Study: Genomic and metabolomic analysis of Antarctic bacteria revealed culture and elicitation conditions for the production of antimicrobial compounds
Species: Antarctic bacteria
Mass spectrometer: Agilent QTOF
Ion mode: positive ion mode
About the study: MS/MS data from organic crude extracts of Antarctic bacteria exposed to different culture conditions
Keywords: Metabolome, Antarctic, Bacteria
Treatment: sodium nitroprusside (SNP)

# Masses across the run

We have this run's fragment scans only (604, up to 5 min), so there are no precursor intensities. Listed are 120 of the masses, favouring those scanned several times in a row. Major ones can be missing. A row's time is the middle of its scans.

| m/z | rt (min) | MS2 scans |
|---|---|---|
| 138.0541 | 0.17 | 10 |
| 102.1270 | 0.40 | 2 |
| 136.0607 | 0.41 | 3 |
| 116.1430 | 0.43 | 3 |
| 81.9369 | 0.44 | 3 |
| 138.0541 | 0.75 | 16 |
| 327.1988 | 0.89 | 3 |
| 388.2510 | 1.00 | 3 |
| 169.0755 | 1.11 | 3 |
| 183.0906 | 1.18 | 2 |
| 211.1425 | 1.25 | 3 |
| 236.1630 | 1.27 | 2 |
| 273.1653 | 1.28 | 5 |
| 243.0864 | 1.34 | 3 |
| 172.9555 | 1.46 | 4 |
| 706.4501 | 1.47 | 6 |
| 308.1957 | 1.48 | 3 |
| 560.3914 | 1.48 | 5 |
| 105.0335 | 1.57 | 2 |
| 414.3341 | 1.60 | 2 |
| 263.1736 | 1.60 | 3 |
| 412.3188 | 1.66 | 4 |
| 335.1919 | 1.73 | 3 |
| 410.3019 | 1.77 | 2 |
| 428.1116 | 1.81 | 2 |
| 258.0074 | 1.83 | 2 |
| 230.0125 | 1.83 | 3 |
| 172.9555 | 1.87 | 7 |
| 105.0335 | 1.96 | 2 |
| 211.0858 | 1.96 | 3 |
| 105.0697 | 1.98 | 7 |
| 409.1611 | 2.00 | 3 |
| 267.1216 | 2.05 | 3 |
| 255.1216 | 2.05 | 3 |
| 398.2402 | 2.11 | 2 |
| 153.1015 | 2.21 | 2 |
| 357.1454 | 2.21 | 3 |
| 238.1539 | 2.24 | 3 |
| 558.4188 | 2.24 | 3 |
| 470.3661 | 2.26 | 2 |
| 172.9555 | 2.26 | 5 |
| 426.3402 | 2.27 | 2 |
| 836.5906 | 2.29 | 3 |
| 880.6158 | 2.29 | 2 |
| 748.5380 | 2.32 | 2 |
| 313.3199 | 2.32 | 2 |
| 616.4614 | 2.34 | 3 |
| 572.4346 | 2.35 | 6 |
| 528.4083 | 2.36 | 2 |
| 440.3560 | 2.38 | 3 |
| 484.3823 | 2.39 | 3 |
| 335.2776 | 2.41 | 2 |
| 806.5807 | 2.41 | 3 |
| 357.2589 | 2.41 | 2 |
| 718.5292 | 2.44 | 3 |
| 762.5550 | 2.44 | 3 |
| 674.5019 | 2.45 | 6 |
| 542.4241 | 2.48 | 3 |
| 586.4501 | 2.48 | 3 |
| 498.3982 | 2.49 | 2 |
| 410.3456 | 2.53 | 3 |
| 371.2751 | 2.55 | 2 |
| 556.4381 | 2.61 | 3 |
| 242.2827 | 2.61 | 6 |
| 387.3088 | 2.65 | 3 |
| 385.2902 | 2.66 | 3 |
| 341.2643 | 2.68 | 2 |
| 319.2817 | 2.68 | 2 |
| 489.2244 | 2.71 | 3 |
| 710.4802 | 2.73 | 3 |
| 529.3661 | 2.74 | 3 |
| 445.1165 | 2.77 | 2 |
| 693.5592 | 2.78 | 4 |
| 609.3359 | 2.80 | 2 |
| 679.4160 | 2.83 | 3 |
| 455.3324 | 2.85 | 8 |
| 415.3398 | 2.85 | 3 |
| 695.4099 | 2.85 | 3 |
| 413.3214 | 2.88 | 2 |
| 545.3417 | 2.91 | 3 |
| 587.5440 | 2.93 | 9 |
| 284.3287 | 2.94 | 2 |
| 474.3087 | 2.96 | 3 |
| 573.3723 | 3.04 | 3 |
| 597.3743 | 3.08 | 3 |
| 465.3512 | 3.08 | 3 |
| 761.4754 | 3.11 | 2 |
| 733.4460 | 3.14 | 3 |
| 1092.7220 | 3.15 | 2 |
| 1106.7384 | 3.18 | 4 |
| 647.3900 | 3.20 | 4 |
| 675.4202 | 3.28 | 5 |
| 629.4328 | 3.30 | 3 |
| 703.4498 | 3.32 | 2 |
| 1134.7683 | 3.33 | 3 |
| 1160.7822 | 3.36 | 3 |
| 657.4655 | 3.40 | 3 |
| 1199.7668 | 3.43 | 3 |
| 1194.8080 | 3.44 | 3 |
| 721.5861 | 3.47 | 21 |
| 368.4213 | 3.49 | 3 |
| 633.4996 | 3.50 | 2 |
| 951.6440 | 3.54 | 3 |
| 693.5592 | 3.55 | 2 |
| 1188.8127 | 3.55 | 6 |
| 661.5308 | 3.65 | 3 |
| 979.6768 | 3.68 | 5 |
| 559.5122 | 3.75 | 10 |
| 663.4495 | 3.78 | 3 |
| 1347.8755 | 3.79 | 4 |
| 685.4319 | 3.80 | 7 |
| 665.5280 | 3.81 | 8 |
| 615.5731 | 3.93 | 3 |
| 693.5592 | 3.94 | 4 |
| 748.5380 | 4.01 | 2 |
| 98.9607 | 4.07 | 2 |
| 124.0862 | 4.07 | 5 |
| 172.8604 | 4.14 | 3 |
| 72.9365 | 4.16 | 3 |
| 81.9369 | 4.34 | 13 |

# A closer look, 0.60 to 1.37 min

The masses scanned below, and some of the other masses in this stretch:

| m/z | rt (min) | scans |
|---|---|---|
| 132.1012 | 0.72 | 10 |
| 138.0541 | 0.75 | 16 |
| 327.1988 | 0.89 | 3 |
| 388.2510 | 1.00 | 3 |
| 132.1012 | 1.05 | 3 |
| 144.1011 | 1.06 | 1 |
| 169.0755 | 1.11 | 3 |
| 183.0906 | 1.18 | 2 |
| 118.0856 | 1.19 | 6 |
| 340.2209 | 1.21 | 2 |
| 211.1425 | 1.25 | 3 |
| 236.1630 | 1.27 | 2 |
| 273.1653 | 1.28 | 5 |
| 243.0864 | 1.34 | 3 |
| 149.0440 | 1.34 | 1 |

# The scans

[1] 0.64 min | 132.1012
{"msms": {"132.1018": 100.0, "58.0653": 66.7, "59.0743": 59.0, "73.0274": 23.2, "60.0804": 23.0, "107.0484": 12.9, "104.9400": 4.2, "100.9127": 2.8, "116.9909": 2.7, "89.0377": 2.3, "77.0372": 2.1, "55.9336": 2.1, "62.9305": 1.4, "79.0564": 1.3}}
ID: Likely formula C6H13NO2 ([M+H]+, ion C6H14NO2+). Estimated probability 0.90.
Peak assignments: m/z 58.0653 C3H8N+ (loss of C3H6O2) | m/z 73.0274 C3H5O2+ (loss of C3H9N) | m/z 132.1018 C6H14NO2+ precursor
Ranked candidates for C6H13NO2 [M+H]+: Beta-alanine betaine, C[N+](C)(C)CCC(=O)[O-], p=0.56 | something else, p=0.44

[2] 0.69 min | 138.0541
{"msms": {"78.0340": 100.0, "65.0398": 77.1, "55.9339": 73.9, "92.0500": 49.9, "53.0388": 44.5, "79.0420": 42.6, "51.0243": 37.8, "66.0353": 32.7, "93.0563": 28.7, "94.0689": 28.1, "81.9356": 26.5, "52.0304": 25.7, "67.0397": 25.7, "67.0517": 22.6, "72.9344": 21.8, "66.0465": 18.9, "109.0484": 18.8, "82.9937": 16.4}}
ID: Composition C7H8NO2+; not identified further. Estimated probability 1.00.
Peak assignments: m/z 51.0243 C4H3+ (loss of C3H5NO2) | m/z 53.0388 C4H5+ (loss of C3H3NO2) | m/z 65.0398 C5H5+ (loss of C2H3NO2) | m/z 78.0340 C5H4N+ (loss of C2H4O2) | m/z 92.0500 C6H6N+ (loss of CH2O2)

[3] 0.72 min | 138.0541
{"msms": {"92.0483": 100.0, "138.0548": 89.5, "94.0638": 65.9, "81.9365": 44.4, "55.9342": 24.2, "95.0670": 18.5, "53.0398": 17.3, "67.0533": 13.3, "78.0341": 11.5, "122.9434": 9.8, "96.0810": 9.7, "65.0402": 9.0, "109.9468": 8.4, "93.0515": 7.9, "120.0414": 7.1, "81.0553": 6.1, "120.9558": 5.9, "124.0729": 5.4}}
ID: Composition C7H8NO2+; not identified further. Estimated probability 1.00. Likely class: Pyridines and derivatives.
Peak assignments: m/z 53.0398 C4H5+ (loss of C3H3NO2) | m/z 67.0533 C5H7+ (loss of C2HNO2) | m/z 78.0341 C5H4N+ (loss of C2H4O2) | m/z 92.0483 C6H6N+ (loss of CH2O2) | m/z 94.0638 C6H8N+ (loss of CO2) | m/z 138.0548 C7H8NO2+ precursor

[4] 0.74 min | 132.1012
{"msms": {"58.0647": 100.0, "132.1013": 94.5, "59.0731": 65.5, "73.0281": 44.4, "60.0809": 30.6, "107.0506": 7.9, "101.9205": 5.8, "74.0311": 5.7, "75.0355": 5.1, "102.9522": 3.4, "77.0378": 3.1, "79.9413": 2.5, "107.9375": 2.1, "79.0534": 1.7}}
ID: Composition C6H14NO2+; not identified further. Estimated probability 1.00.
Peak assignments: m/z 58.0647 C3H8N+ (loss of C3H6O2) | m/z 60.0809 C3H10N+ (loss of C3H4O2) | m/z 73.0281 C3H5O2+ (loss of C3H9N) | m/z 132.1013 C6H14NO2+ precursor
Ranked candidates for C6H13NO2 [M+H]+: Beta-alanine betaine, C[N+](C)(C)CCC(=O)[O-], p=0.45 | something else, p=0.55

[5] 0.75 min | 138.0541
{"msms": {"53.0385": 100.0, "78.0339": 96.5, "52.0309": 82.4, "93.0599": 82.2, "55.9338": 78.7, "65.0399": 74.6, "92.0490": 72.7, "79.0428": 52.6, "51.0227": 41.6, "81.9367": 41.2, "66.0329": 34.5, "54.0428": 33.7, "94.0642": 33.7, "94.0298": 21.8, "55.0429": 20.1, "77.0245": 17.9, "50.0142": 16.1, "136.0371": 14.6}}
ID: Composition C7H8NO2+; not identified further. Estimated probability 1.00.
Peak assignments: m/z 51.0227 C4H3+ (loss of C3H5NO2) | m/z 53.0385 C4H5+ (loss of C3H3NO2) | m/z 65.0399 C5H5+ (loss of C2H3NO2) | m/z 66.0329 C4H4N+ (loss of C3H4O2) | m/z 78.0339 C5H4N+ (loss of C2H4O2) | m/z 92.0490 C6H6N+ (loss of CH2O2) | m/z 94.0298 C5H4NO+ (loss of C2H4O)

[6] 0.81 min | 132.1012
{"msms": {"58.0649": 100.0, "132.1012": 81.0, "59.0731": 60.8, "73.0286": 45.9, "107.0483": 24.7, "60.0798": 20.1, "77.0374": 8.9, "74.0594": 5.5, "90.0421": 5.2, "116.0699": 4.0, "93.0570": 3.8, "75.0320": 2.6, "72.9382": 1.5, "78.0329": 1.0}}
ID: Likely formula C6H13NO2 ([M+H]+, ion C6H14NO2+). Estimated probability 0.90.
Peak assignments: m/z 58.0649 C3H8N+ (loss of C3H6O2) | m/z 60.0798 C3H10N+ (loss of C3H4O2) | m/z 73.0286 C3H5O2+ (loss of C3H9N) | m/z 74.0594 C3H8NO+ (loss of C3H6O) | m/z 116.0699 C5H10NO2+ (loss of CH4) | m/z 132.1012 C6H14NO2+ precursor
Ranked candidates for C6H13NO2 [M+H]+: Beta-alanine betaine, C[N+](C)(C)CCC(=O)[O-], p=0.56 | something else, p=0.44

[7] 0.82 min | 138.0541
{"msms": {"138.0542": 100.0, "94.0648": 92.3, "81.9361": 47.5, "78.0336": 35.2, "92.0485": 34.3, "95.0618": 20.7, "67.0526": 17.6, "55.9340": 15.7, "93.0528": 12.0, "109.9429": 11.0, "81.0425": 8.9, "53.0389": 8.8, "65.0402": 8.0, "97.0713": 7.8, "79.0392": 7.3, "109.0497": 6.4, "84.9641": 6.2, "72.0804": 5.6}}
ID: Composition C7H8NO2+; not identified further. Estimated probability 1.00.
Peak assignments: m/z 53.0389 C4H5+ (loss of C3H3NO2) | m/z 67.0526 C5H7+ (loss of C2HNO2) | m/z 78.0336 C5H4N+ (loss of C2H4O2) | m/z 92.0485 C6H6N+ (loss of CH2O2) | m/z 94.0648 C6H8N+ (loss of CO2) | m/z 138.0542 C7H8NO2+ precursor

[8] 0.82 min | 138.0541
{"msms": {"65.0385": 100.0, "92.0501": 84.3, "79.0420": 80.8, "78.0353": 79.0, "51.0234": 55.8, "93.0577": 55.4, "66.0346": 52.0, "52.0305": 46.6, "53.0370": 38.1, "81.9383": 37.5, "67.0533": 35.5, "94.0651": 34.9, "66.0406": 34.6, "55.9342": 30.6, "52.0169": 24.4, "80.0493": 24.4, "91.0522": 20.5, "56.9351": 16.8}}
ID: Composition C7H8NO2+; not identified further. Estimated probability 1.00.
Peak assignments: m/z 51.0234 C4H3+ (loss of C3H5NO2) | m/z 52.0169 C3H2N+ (loss of C4H6O2) | m/z 53.0370 C4H5+ (loss of C3H3NO2) | m/z 65.0385 C5H5+ (loss of C2H3NO2) | m/z 66.0346 C4H4N+ (loss of C3H4O2) | m/z 67.0533 C5H7+ (loss of C2HNO2) | m/z 80.0493 C5H6N+ (loss of C2H2O2) | m/z 92.0501 C6H6N+ (loss of CH2O2) | m/z 94.0651 C6H8N+ (loss of CO2)

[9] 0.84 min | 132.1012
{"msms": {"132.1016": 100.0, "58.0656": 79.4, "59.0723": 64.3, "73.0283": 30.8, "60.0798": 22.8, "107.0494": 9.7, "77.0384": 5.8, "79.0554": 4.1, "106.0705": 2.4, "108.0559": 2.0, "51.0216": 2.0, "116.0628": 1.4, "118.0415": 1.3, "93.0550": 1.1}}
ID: Likely formula C6H13NO2 ([M+H]+, ion C6H14NO2+). Estimated probability 0.90.
Peak assignments: m/z 58.0656 C3H8N+ (loss of C3H6O2) | m/z 60.0798 C3H10N+ (loss of C3H4O2) | m/z 73.0283 C3H5O2+ (loss of C3H9N) | m/z 79.0554 C6H7+ (loss of 2 H2O + NH3) | m/z 132.1016 C6H14NO2+ precursor
Ranked candidates for C6H13NO2 [M+H]+: Beta-alanine betaine, C[N+](C)(C)CCC(=O)[O-], p=0.56 | something else, p=0.44

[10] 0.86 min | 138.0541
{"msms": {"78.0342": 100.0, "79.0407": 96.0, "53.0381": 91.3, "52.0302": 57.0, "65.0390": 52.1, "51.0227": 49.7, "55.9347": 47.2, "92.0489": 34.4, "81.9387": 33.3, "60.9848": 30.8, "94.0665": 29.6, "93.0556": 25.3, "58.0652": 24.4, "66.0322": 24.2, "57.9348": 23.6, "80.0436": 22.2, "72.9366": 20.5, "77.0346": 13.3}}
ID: Composition C7H8NO2+; not identified further. Estimated probability 1.00.
Peak assignments: m/z 51.0227 C4H3+ (loss of C3H5NO2) | m/z 53.0381 C4H5+ (loss of C3H3NO2) | m/z 65.0390 C5H5+ (loss of C2H3NO2) | m/z 66.0322 C4H4N+ (loss of C3H4O2) | m/z 78.0342 C5H4N+ (loss of C2H4O2) | m/z 92.0489 C6H6N+ (loss of CH2O2)

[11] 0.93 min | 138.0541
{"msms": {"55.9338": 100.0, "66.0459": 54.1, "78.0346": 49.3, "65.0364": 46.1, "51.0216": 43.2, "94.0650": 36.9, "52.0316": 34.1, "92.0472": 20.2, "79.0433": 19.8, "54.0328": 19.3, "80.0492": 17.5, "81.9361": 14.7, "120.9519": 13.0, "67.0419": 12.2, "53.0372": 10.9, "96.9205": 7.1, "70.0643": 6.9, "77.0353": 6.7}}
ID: Composition C7H8NO2+; not identified further. Estimated probability 1.00.
Peak assignments: m/z 51.0216 C4H3+ (loss of C3H5NO2) | m/z 54.0328 C3H4N+ (loss of C4H4O2) | m/z 78.0346 C5H4N+ (loss of C2H4O2) | m/z 80.0492 C5H6N+ (loss of C2H2O2) | m/z 94.0650 C6H8N+ (loss of CO2)

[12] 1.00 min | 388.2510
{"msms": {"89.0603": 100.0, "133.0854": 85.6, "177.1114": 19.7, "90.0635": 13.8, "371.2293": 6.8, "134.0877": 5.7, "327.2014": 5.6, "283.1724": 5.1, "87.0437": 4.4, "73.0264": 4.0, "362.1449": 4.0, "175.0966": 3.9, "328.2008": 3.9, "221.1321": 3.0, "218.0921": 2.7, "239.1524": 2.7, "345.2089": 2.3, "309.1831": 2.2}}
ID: [M+NH4]+ of C16H34O9, probably Octaethylene glycol, OCCOCCOCCOCCOCCOCCOCCOCCO. Estimated probability 0.87. Likely class: Organooxygen compounds.
Peak assignments: m/z 87.0437 C4H7O2+ | m/z 89.0603 C4H9O2+ (*CCOCCO) | m/z 133.0854 C6H13O3+ (*CCOCCOCCO) | m/z 177.1114 C8H17O4+ (*CCOCCOCCOCCO) | m/z 283.1724 C12H27O7+ (*OCCOCCOCCOCCOCCOCCO) | m/z 327.2014 C14H31O8+ (*OCCOCCOCCOCCOCCOCCOCCO) | m/z 371.2293 C16H35O9+ (loss of NH3)
Ranked candidates for C16H34O9 [M+NH4]+: Octaethylene glycol, OCCOCCOCCOCCOCCOCCOCCOCCO, p=0.87 | something else, p=0.13

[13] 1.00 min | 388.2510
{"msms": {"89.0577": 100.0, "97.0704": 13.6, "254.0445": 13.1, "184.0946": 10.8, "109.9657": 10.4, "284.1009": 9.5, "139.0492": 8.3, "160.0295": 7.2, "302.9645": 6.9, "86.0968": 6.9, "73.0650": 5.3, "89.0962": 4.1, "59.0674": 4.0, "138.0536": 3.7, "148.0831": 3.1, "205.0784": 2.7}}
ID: Composition C16H38NO9+; not identified further. This scan alone may not settle the call. Some main peaks are unassigned, so the spectrum may be mixed.

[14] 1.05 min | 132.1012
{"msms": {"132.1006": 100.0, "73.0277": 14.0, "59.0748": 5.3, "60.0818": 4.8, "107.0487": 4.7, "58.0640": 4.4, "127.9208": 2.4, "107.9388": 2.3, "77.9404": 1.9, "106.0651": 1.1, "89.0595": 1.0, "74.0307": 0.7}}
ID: [M+H]+ of C6H13NO2; probably Beta-alanine betaine, C[N+](C)(C)CCC(=O)[O-] or a near isomer. This scan alone may not settle the call. Estimated probability 0.72.
Peak assignments: m/z 58.0640 C3H8N+ dimethyliminium | m/z 60.0818 C3H10N+ protonated trimethylamine | m/z 73.0277 C3H5O2+ (loss of C3H9N) | m/z 89.0595 C4H9O2+ (loss of C2H5N) | m/z 132.1006 C6H14NO2+ precursor

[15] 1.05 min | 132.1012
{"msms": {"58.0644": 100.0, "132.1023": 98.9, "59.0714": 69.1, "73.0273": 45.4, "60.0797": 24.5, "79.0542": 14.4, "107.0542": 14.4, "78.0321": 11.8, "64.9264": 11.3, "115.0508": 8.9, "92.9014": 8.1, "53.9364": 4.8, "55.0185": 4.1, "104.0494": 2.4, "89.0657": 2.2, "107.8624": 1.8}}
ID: Likely formula C6H13NO2 ([M+H]+, ion C6H14NO2+). Estimated probability 0.87.
Peak assignments: m/z 55.0185 C3H3O+ | m/z 58.0644 C3H8N+ (loss of C3H6O2) | m/z 60.0797 C3H10N+ (loss of C3H4O2) | m/z 73.0273 C3H5O2+ (loss of C3H9N) | m/z 79.0542 C6H7+ (loss of 2 H2O + NH3) | m/z 132.1023 C6H14NO2+ precursor
Ranked candidates for C6H13NO2 [M+H]+: Beta-alanine betaine, C[N+](C)(C)CCC(=O)[O-], p=0.54 | something else, p=0.46

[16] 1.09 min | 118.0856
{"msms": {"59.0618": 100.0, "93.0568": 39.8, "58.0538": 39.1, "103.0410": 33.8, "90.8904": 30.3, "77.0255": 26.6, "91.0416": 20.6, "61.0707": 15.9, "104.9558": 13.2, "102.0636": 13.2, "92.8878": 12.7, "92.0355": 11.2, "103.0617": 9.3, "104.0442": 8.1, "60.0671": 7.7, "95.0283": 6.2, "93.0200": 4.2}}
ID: Ion formula probably C5H12NO2+. This scan alone may not settle the call.

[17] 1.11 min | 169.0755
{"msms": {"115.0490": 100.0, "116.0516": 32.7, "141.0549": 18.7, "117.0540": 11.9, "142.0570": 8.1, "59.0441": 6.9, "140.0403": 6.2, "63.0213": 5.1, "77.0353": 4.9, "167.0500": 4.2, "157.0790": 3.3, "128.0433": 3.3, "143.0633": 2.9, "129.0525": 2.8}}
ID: Composition C11H9N2+; not identified further. This scan alone may not settle the call. Some main peaks are unassigned, so the spectrum may be mixed.

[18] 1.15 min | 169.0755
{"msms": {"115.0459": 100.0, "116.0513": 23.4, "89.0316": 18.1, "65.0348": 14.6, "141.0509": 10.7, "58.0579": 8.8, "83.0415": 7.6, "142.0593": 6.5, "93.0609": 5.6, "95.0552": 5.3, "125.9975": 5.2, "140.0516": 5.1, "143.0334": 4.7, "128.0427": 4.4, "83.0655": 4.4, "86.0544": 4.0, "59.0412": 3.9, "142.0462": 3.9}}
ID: Composition C11H9N2+; not identified further. This scan alone may not settle the call.

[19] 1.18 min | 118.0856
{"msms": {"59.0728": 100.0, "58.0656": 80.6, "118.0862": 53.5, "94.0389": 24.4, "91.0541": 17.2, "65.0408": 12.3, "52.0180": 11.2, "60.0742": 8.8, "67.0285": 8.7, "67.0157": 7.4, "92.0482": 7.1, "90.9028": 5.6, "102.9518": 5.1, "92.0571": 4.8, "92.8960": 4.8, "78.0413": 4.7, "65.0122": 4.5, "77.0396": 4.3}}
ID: Composition C5H12NO2+; not identified further. Estimated probability 0.96. Likely class: Carboxylic acids and derivatives.
Peak assignments: m/z 52.0180 C3H2N+ | m/z 58.0656 C3H8N+ (loss of C2H4O2) | m/z 118.0862 C5H12NO2+ precursor

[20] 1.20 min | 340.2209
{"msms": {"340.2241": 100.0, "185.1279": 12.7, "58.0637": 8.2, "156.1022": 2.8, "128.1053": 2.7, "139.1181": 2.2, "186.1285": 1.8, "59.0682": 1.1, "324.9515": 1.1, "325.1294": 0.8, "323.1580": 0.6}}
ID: Candidate ion formulas, none certain: C17H30N3O4+ 0.53. The first would be C17H29N3O4 as [M+H]+. Under C17H30N3O4+: fragments: 185.1279 C9H17N2O2+, 156.1022 C8H14NO2+, 128.1053 C7H14NO+, 58.0637 C3H8N+. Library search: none.

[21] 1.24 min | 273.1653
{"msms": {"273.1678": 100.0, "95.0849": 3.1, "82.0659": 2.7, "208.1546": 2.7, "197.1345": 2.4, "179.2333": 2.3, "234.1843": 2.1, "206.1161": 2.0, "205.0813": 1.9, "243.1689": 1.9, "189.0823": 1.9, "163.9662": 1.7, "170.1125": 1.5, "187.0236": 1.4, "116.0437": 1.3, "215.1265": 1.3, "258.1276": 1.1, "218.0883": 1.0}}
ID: By mass alone: 82.0659 C5H8N+. Formula: undetermined. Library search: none.

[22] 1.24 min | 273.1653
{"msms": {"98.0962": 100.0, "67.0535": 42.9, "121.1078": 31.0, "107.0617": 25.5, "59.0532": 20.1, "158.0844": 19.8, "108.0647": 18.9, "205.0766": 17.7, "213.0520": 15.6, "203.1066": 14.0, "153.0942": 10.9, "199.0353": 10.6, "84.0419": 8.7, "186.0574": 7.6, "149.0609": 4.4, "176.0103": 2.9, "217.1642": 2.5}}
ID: By mass alone: 108.0647 C3H10NO3+, 98.0962 C6H12N+. Formula: undetermined. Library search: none.

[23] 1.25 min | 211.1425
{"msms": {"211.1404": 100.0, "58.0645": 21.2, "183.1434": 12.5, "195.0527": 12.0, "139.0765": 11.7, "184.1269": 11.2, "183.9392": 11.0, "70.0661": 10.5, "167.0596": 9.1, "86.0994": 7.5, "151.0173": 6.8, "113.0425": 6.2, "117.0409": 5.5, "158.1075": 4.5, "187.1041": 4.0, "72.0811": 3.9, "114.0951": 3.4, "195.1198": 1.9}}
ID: By mass alone: 72.0811 C4H10N+, 70.0661 C4H8N+, 58.0645 C3H8N+. Commonly read as 70.0661 (proline immonium), though other structures fit. Formula: undetermined. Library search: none.

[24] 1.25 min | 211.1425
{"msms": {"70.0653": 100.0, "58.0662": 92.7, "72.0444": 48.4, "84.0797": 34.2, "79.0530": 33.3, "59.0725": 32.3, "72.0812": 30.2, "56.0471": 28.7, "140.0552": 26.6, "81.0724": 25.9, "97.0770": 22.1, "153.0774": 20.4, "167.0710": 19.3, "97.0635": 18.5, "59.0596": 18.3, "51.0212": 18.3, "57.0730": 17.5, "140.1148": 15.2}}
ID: Ion formula probably C11H19N2O2+. Estimated probability 0.66.
Peak assignments: m/z 51.0212 C4H3+ (loss of C7H16N2O2) | m/z 58.0662 C3H8N+ (loss of C8H11NO2) | m/z 59.0596 C2H7N2+ (loss of C9H12O2) | m/z 70.0653 C4H8N+ (loss of C7H11NO2) | m/z 72.0444 C3H6NO+ (loss of C8H13NO) | m/z 72.0812 C4H10N+ (loss of C7H9NO2) | m/z 79.0530 C6H7+ (loss of C5H12N2O2) | m/z 84.0797 C5H10N+ (loss of C6H9NO2) | m/z 97.0635 C6H9O+ (loss of C5H10N2O) | m/z 97.0770 C5H9N2+ (loss of C6H10O2)

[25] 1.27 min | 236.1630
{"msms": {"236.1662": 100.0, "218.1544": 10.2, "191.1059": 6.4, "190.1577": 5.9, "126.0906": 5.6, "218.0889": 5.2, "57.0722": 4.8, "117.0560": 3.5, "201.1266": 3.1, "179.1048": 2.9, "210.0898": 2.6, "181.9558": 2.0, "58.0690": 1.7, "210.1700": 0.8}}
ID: Ion formula probably C14H22NO2+. Estimated probability 0.69.
Peak assignments: m/z 126.0906 C7H12NO+ (loss of C7H10O) | m/z 179.1048 C11H15O2+ (loss of C3H7N) | m/z 190.1577 C13H20N+ (loss of CH2O2) | m/z 191.1059 C12H15O2+ (loss of C2H7N) | m/z 201.1266 C14H17O+ (loss of H2O + NH3) | m/z 218.1544 C14H20NO+ (loss of H2O) | m/z 236.1662 C14H22NO2+ precursor

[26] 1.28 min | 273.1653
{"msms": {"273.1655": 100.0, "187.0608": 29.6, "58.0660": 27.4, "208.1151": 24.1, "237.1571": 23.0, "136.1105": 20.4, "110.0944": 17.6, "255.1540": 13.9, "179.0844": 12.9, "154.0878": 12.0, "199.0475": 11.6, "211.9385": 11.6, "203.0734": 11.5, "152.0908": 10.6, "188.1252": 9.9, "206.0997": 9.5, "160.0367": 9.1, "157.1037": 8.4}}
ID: Neutral losses: H2O to 255.1540. By mass alone: 58.0660 C3H8N+. Formula: undetermined. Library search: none.

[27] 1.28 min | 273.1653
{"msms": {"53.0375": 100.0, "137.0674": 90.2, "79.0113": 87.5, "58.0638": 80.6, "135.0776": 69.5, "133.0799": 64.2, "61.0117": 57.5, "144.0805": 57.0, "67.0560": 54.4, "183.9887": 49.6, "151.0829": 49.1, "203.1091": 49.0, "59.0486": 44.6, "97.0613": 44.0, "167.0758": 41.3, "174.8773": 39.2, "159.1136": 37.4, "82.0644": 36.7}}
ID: By mass alone: 59.0486 C3H7O+, 58.0638 C3H8N+. Formula: undetermined. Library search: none.

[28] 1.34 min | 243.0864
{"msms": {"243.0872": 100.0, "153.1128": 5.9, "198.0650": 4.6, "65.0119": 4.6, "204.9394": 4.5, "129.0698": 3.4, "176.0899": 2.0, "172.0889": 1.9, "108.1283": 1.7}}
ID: Ion formula probably C12H11N4O2+.

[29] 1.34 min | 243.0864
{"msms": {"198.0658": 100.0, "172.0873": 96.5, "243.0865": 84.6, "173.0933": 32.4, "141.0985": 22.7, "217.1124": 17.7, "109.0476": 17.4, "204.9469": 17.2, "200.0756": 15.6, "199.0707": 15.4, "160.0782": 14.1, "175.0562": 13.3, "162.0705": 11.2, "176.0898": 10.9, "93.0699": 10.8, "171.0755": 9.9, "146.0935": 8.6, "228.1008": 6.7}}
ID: [M+H]+ of C12H10N4O2, probably lumichrome, Cc1cc2nc3[nH]c(=O)[nH]c(=O)c3nc2cc1C. Estimated probability 0.87.
Peak assignments: m/z 172.0873 C10H10N3+ (loss of C2HNO2) | m/z 198.0658 C11H8N3O+ (loss of CH3NO) | m/z 243.0865 C12H11N4O2+ precursor
Ranked candidates for C12H10N4O2 [M+H]+: lumichrome, Cc1cc2nc3[nH]c(=O)[nH]c(=O)c3nc2cc1C, p=0.87 | something else, p=0.13

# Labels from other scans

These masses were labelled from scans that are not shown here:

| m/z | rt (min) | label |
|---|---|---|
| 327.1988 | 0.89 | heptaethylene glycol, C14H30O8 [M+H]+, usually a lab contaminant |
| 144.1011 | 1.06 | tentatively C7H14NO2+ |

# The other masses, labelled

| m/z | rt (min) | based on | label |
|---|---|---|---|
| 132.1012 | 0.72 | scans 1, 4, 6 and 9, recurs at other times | probably C6H13NO2 [M+H]+ (perhaps background, or a peak's tail) |
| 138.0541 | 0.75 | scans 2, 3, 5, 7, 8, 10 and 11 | C7H8NO2+ |
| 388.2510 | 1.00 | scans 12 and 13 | likely Octaethylene glycol, C16H34O9 [M+NH4]+, usually a lab contaminant |
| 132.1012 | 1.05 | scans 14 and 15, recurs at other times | likely Beta-alanine betaine or an isomer, C6H13NO2 [M+H]+ (perhaps background, or a peak's tail) |
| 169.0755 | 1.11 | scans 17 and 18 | probably C11H9N2+ (the spectrum may be mixed) |
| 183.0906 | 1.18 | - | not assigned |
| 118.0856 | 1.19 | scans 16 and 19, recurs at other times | tentatively C5H12NO2+ (perhaps background, or a peak's tail) |
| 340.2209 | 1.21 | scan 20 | not assigned |
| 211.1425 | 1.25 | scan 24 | tentatively C11H19N2O2+ |
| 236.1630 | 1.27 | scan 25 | tentatively C14H22NO2+ |
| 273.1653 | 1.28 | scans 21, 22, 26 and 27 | not assigned |
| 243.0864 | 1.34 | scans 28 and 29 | likely lumichrome, C12H10N4O2 [M+H]+ |
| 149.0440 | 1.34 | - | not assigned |